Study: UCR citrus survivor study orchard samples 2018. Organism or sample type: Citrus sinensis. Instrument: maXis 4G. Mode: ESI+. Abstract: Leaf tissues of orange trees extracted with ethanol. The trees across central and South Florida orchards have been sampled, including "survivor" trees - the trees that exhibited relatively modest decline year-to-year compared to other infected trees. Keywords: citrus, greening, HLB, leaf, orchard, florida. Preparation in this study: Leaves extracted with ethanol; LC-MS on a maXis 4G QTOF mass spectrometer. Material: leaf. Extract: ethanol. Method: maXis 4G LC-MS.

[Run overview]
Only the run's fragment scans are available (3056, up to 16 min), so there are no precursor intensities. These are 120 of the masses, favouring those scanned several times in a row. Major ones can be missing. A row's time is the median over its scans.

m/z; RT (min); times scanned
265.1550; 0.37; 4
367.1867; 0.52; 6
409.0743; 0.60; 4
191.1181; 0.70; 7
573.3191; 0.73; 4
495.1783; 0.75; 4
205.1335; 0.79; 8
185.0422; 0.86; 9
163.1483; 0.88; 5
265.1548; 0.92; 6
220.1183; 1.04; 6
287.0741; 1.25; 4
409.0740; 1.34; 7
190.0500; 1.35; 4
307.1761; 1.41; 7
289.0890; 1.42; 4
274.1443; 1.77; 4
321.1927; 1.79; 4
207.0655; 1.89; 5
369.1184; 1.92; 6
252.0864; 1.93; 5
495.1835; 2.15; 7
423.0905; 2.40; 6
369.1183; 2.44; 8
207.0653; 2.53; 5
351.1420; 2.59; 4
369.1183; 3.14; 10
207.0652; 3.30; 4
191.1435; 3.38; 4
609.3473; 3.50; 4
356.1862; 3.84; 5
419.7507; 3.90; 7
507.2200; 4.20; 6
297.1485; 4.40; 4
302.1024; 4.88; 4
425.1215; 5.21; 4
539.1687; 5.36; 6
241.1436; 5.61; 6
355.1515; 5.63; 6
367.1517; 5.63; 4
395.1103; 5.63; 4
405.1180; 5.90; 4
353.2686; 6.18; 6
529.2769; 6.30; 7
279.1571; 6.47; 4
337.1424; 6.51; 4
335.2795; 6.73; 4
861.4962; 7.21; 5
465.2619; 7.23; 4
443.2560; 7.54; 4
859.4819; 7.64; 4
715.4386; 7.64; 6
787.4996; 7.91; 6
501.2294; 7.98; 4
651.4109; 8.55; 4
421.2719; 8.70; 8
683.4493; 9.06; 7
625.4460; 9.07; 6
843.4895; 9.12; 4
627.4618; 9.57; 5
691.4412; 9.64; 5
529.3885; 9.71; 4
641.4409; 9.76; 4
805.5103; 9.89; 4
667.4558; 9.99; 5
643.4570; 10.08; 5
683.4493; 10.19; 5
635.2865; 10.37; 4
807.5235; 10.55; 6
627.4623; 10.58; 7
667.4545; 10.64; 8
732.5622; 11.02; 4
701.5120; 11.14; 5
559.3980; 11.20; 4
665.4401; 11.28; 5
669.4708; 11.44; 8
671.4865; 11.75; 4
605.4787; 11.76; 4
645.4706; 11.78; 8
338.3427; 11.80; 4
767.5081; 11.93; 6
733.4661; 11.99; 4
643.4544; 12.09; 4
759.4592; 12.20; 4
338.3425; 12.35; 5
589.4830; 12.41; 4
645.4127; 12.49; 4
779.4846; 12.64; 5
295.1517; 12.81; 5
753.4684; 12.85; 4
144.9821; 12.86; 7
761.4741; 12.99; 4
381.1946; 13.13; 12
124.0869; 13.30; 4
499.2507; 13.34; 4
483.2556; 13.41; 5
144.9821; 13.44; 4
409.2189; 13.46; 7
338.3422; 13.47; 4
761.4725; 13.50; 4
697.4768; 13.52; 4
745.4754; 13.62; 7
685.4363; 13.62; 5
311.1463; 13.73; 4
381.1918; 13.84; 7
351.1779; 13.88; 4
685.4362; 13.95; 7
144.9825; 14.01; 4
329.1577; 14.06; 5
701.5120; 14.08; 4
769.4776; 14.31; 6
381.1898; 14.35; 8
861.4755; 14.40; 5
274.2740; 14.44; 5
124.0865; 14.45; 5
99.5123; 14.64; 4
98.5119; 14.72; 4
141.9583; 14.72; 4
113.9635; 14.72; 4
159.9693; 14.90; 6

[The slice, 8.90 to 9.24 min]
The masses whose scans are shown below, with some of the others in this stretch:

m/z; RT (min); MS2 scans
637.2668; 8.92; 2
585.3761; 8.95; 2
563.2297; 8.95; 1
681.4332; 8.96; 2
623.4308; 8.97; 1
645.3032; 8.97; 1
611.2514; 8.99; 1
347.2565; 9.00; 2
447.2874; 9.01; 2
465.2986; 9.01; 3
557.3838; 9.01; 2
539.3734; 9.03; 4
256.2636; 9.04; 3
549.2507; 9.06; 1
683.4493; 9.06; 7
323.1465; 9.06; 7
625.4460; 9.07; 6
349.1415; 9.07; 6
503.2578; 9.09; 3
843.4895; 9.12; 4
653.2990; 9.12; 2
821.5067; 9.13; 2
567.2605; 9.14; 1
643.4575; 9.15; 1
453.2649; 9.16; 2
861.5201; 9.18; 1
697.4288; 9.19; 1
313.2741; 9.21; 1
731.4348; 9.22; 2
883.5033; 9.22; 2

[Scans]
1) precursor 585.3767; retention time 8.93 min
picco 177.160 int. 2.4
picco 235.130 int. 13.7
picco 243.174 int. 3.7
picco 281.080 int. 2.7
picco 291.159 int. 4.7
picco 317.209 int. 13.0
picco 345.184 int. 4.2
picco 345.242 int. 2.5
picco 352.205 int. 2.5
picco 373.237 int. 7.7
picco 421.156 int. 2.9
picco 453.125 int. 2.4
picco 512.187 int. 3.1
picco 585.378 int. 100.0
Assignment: Best ion formula, uncertain: C33H54NaO7+.
Annotated peaks:
  585.378: C33H54NaO7+ (precursor)
  345.242: C22H33O3+
  317.209: C18H30NaO3+
  291.159: C17H23O4+
  243.174: C17H23O+
  235.130: C12H20NaO3+

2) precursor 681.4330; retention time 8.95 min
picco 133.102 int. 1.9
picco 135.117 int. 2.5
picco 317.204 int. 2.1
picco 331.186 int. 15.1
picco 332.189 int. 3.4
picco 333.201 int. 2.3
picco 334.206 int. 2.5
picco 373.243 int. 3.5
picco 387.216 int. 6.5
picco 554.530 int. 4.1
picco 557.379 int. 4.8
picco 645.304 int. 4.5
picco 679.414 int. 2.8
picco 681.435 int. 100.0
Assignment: Best ion formula, uncertain: C39H62NaO8+. A better scan would help confirm this.

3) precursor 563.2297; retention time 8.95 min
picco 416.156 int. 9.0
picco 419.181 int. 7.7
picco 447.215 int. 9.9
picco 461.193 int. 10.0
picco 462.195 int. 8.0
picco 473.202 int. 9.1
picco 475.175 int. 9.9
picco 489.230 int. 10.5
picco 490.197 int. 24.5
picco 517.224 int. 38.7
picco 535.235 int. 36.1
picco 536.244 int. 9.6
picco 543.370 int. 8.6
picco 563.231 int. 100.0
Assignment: Best ion formula, uncertain: C33H31N4O5+. A better scan would help confirm this.
Annotated peaks:
  563.231: C33H31N4O5+ (precursor)
  535.235: C32H31N4O4+ (loss of CO)
  517.224: C32H29N4O3+ (loss of CH2O2)
  489.230: C31H29N4O2+ (loss of C2H2O3)
  475.175: C29H23N4O3+ (loss of C4H8O2)
  462.195: C30H26N2O3+•
  461.193: C26H27N3O5+•
  419.181: C24H25N3O4+•

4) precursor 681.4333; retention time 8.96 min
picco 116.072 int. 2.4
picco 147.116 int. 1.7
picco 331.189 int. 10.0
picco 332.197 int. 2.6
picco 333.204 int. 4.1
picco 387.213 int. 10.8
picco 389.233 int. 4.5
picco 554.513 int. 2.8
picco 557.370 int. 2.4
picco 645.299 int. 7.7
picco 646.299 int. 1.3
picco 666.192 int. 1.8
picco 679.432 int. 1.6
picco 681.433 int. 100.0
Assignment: Best ion formula, uncertain: C39H62NaO8+.
Annotated peaks:
  681.433: C39H62NaO8+ (precursor)
  389.233: C23H33O5+
  387.213: C21H32NaO5+
  333.204: C18H30NaO4+

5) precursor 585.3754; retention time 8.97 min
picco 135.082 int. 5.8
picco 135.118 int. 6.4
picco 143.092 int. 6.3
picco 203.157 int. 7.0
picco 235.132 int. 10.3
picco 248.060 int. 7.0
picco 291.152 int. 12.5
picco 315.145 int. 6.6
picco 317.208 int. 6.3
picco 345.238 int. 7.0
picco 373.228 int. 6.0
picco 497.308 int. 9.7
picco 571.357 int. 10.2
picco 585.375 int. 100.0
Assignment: Best ion formula, uncertain: C33H54NaO7+. A better scan would help confirm this.

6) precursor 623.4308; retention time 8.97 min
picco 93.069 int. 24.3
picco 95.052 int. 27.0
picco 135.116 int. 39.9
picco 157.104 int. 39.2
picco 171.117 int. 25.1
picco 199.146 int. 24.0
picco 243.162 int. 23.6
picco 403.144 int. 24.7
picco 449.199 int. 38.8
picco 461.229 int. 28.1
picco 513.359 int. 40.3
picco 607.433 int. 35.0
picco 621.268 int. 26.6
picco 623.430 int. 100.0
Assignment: Best ion formula, uncertain: C39H59O6+. Much of the strong signal is not assigned to this ion.

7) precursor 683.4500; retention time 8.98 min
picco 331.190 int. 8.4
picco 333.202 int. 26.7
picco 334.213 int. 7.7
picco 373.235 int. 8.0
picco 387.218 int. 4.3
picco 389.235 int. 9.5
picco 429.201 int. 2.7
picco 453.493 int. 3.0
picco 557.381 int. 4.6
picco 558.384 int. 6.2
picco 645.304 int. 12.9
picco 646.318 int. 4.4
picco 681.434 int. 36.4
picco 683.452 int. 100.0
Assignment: Best ion formula, uncertain: C39H64NaO8+.

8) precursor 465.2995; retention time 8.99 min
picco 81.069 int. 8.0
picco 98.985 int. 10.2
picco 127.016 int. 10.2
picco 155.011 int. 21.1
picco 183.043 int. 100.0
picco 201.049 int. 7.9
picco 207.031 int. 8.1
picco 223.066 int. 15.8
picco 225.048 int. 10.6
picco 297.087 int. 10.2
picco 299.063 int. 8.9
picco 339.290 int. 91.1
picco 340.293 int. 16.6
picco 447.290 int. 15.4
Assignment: Best ion formula, uncertain: C23H46O7P+. A better scan would help confirm this.
Annotated peaks:
  339.290: C21H39O3+ (loss of C2H7O4P)
  183.043: C5H12O5P+
  155.011: C3H8O5P+
  127.016: C2H8O4P+
  81.069: C6H9+

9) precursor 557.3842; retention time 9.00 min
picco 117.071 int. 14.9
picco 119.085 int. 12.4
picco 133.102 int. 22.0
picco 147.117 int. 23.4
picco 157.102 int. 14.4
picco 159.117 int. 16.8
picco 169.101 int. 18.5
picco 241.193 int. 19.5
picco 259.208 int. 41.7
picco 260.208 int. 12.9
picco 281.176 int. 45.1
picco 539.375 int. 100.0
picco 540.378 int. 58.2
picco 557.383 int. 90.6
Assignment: The ion is C34H53O6+.
Annotated peaks:
  557.383: C34H53O6+ (precursor)
  540.378: C34H52O5+•
  539.375: C34H51O5+ (loss of H2O)
  281.176: C16H25O4+
  169.101: C13H13+
  159.117: C12H15+
  147.117: C11H15+
  119.085: C9H11+

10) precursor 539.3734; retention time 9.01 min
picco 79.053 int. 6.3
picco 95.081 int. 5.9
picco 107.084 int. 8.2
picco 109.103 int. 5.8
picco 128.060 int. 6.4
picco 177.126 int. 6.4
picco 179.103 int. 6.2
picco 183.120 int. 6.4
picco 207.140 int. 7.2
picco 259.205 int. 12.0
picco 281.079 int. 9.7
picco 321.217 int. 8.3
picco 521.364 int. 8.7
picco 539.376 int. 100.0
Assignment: Best ion formula, uncertain: C34H51O5+. A better scan would help confirm this.

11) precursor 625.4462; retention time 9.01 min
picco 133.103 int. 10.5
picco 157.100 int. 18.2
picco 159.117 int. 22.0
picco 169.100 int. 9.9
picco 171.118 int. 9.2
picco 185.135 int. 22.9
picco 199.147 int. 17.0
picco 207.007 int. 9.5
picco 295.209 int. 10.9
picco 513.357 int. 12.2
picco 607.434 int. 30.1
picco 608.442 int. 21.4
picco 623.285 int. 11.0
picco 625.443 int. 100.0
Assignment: Best ion formula, uncertain: C39H61O6+.

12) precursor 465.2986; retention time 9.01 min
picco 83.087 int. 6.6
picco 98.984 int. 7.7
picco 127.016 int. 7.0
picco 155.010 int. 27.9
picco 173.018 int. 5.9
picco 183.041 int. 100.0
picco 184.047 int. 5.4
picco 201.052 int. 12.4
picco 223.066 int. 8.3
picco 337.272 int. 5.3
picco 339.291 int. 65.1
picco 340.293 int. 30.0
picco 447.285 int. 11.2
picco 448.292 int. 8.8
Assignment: Likely formula C23H45O7P ([M+H]+, ion C23H46O7P+). Likely class: Glycerophospholipids.
Ranked candidates for C23H45O7P [M+H]+:
  CCCCCCCCC=CCCCCCCCC(=O)OCC(O)COP(=O)(O)OCC, p=0.50
  CCCCCCCCC=CCCCCCCCC(=O)OCC(O)COP(=O)(OC)OC, p=0.18
  none of these, p=0.32
Annotated peaks:
  447.285: C23H44O6P+ (loss of H2O)
  339.291: C21H39O3+ (loss of C2H7O4P)
  337.272: C21H37O3+
  201.052: C5H14O6P+
  183.041: C5H12O5P+
  155.010: C3H8O5P+
  127.016: C2H8O4P+
  98.984: H4O4P+

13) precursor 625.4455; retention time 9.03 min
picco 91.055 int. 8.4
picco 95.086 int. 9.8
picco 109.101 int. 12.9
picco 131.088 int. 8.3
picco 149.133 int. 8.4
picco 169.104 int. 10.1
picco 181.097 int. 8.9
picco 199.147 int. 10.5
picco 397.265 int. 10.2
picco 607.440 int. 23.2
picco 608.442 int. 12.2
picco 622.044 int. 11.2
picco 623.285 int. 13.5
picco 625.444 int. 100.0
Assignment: Best ion formula, uncertain: C39H61O6+. A better scan would help confirm this.

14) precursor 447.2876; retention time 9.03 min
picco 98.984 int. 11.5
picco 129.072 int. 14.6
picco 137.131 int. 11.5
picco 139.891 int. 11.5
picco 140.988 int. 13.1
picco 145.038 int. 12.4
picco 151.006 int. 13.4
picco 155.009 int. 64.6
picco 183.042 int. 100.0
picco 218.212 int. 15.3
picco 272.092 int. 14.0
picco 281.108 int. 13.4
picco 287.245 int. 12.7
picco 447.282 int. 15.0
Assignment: Elutes with scan 12, and the two masses fit one molecule, C23H45O7P, as [M+H]+ there and [M+H-H2O]+ here. Going by this scan only: Best ion formula, uncertain: C25H39N2O5+. A better scan would help confirm this.

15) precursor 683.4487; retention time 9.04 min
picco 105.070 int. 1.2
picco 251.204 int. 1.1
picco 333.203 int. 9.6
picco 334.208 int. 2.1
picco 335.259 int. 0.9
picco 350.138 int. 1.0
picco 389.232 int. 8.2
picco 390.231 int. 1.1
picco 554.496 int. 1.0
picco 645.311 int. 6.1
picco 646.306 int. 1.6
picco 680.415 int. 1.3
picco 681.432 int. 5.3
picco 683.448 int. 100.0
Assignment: Best ion formula, uncertain: C39H64NaO8+.
Annotated peaks:
  683.448: C39H64NaO8+ (precursor)
  350.138: C18H22O7+•
  335.259: C21H35O3+
  333.203: C18H30NaO4+
  105.070: C8H9+

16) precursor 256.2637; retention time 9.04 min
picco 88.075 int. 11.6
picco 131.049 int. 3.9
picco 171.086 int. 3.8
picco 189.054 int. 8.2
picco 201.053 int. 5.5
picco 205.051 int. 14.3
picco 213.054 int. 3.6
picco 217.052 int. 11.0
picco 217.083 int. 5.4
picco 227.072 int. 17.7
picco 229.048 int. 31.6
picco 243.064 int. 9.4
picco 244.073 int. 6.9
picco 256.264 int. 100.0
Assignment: Best ion formula, uncertain: C16H34NO+. The call may need more than this one scan.

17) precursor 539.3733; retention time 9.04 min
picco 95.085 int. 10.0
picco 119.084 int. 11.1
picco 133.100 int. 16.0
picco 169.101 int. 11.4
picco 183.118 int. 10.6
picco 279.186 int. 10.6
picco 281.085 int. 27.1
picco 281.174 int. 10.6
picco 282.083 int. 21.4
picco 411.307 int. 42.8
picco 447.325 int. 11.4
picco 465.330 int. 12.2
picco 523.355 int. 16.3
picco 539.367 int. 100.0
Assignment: Fragments with one fitting formula: 169.101 C13H13+, 133.100 C10H13+, 95.085 C7H11+.

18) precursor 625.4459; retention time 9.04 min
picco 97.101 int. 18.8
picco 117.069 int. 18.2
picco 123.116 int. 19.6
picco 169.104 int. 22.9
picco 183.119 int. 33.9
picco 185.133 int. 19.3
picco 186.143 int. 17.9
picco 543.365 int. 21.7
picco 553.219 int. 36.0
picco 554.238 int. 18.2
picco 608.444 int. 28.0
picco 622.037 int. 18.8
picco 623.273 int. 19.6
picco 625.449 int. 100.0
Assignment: Best ion formula, uncertain: C39H61O6+. A better scan would help confirm this. Much of the strong signal is not assigned to this ion.

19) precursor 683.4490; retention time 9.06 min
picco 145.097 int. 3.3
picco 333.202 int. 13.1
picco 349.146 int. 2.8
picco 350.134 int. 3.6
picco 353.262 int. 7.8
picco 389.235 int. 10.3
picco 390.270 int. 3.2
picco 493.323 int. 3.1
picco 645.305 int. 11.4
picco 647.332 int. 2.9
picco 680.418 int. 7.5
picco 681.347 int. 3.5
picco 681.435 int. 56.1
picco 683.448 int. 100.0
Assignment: Best ion formula, uncertain: C39H64NaO8+. A better scan would help confirm this.

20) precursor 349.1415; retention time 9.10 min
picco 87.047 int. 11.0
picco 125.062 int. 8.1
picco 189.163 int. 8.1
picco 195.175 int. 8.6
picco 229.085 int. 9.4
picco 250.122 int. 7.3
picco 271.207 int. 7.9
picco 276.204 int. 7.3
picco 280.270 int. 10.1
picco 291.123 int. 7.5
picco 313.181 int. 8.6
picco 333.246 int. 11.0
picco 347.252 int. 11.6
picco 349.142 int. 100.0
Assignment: Best ion formula, uncertain: C20H22NaO4+. A better scan would help confirm this.

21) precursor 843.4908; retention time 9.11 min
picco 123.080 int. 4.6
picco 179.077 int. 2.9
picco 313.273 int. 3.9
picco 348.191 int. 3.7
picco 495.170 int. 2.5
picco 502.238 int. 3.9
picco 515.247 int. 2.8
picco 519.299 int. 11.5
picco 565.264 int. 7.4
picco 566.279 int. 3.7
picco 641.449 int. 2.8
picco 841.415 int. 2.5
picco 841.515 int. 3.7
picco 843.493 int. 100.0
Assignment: No confident match or formula.

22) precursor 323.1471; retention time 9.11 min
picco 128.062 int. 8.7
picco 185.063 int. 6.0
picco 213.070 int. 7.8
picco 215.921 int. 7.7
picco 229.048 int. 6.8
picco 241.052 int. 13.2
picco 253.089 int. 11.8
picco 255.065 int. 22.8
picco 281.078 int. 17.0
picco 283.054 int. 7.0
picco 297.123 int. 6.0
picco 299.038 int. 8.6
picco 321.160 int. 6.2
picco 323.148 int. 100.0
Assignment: Not annotated.

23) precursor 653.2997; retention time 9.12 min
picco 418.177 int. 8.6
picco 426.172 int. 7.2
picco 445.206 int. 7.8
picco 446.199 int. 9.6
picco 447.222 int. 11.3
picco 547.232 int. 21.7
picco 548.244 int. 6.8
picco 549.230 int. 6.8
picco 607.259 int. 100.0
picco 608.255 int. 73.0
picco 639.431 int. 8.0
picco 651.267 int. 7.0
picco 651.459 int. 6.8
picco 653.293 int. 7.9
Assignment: The ion is C37H41N4O7+. A better scan would help confirm this.

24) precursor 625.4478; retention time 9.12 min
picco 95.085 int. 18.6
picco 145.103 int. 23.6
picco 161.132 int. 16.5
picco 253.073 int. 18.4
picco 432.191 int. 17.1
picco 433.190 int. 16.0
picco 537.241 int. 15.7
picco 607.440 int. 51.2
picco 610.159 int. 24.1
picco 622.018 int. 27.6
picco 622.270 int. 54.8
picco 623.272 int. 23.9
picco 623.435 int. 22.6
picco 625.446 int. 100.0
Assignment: Best ion formula, uncertain: C39H61O6+. A better scan would help confirm this.

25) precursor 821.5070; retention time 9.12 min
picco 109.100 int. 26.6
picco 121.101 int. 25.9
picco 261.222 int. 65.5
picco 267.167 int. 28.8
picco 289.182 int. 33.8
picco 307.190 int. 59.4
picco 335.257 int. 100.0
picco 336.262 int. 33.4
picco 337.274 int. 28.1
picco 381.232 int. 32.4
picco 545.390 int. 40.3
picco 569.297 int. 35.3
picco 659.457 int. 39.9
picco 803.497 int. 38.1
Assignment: Precursor loses H2O to 803.497, C6H10O5 to 659.457. Fragments with one fitting formula: 121.101 C9H13+.

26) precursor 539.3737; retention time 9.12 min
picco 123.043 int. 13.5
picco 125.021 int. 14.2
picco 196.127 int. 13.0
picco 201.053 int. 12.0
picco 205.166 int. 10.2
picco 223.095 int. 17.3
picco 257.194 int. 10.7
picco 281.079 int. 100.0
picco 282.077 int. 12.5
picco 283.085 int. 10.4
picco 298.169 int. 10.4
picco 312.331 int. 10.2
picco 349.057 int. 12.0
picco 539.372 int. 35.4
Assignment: Best ion formula, uncertain: C34H51O5+. A better scan would help confirm this.

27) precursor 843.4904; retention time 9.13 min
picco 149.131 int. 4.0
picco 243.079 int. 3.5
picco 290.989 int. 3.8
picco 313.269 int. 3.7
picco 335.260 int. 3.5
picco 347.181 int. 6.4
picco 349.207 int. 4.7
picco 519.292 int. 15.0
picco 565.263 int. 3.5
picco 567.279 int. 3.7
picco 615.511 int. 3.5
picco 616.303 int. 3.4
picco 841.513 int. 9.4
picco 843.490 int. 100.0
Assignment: No confident match or formula.

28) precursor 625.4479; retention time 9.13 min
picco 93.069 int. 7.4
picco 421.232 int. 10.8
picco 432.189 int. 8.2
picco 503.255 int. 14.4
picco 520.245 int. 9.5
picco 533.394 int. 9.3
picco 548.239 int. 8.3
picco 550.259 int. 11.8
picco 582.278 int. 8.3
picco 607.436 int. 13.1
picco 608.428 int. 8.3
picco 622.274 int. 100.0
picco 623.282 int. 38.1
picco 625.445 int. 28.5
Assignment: Best ion formula, uncertain: C39H61O6+. A better scan would help confirm this. Much of the strong signal is not assigned to this ion.

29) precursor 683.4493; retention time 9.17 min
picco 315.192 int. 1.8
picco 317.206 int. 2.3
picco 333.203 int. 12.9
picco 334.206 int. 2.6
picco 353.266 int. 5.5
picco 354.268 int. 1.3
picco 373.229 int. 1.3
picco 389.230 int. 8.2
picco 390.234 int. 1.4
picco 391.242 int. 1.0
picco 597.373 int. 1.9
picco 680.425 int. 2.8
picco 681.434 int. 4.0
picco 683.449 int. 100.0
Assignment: Best ion formula, uncertain: C39H64NaO8+.
Annotated peaks:
  683.449: C39H64NaO8+ (precursor)
  597.373: C34H54NaO7+ (loss of C5H10O)
  353.266: C19H38NaO4+
  333.203: C18H30NaO4+
  315.192: C18H28NaO3+

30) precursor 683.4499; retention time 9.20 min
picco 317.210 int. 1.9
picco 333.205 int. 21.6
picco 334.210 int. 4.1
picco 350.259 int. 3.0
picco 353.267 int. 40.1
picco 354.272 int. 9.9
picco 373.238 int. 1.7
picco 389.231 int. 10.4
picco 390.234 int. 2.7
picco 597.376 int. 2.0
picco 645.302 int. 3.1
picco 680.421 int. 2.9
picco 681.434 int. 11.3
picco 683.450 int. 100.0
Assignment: Likely formula C39H64O8 ([M+Na]+, ion C39H64NaO8+).
Annotated peaks:
  683.450: C39H64NaO8+ (precursor)
  373.238: C23H33O4+

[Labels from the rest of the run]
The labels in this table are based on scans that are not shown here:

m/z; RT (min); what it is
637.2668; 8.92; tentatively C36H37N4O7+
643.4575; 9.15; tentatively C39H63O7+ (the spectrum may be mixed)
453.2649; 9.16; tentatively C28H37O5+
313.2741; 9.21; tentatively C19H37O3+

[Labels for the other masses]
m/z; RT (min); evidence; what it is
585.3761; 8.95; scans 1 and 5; tentatively C33H54NaO7+
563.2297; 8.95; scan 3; tentatively C33H31N4O5+
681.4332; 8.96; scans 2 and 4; tentatively C39H62NaO8+
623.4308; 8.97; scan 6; tentatively C39H59O6+ (the spectrum may be mixed)
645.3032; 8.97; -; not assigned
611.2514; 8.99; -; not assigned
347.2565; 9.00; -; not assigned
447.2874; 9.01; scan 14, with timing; tentatively C25H39N2O5+, though it may just be [M+H-H2O]+ of the molecule that gives 465.2986 (C23H45O7P)
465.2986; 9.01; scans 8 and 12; probably C23H45O7P [M+H]+
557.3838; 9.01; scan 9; C34H53O6+
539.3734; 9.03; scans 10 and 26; tentatively C34H51O5+
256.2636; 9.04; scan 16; tentatively C16H34NO+
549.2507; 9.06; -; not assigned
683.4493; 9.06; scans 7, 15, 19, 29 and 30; probably C39H64O8 [M+Na]+
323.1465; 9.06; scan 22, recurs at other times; not assigned (perhaps background, or a peak's tail)
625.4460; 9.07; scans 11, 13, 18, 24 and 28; tentatively C39H61O6+
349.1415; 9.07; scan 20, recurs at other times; tentatively C20H22NaO4+ (perhaps background, or a peak's tail)
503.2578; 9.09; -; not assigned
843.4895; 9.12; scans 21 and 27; not assigned
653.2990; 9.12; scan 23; probably C37H41N4O7+
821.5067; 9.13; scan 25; not assigned
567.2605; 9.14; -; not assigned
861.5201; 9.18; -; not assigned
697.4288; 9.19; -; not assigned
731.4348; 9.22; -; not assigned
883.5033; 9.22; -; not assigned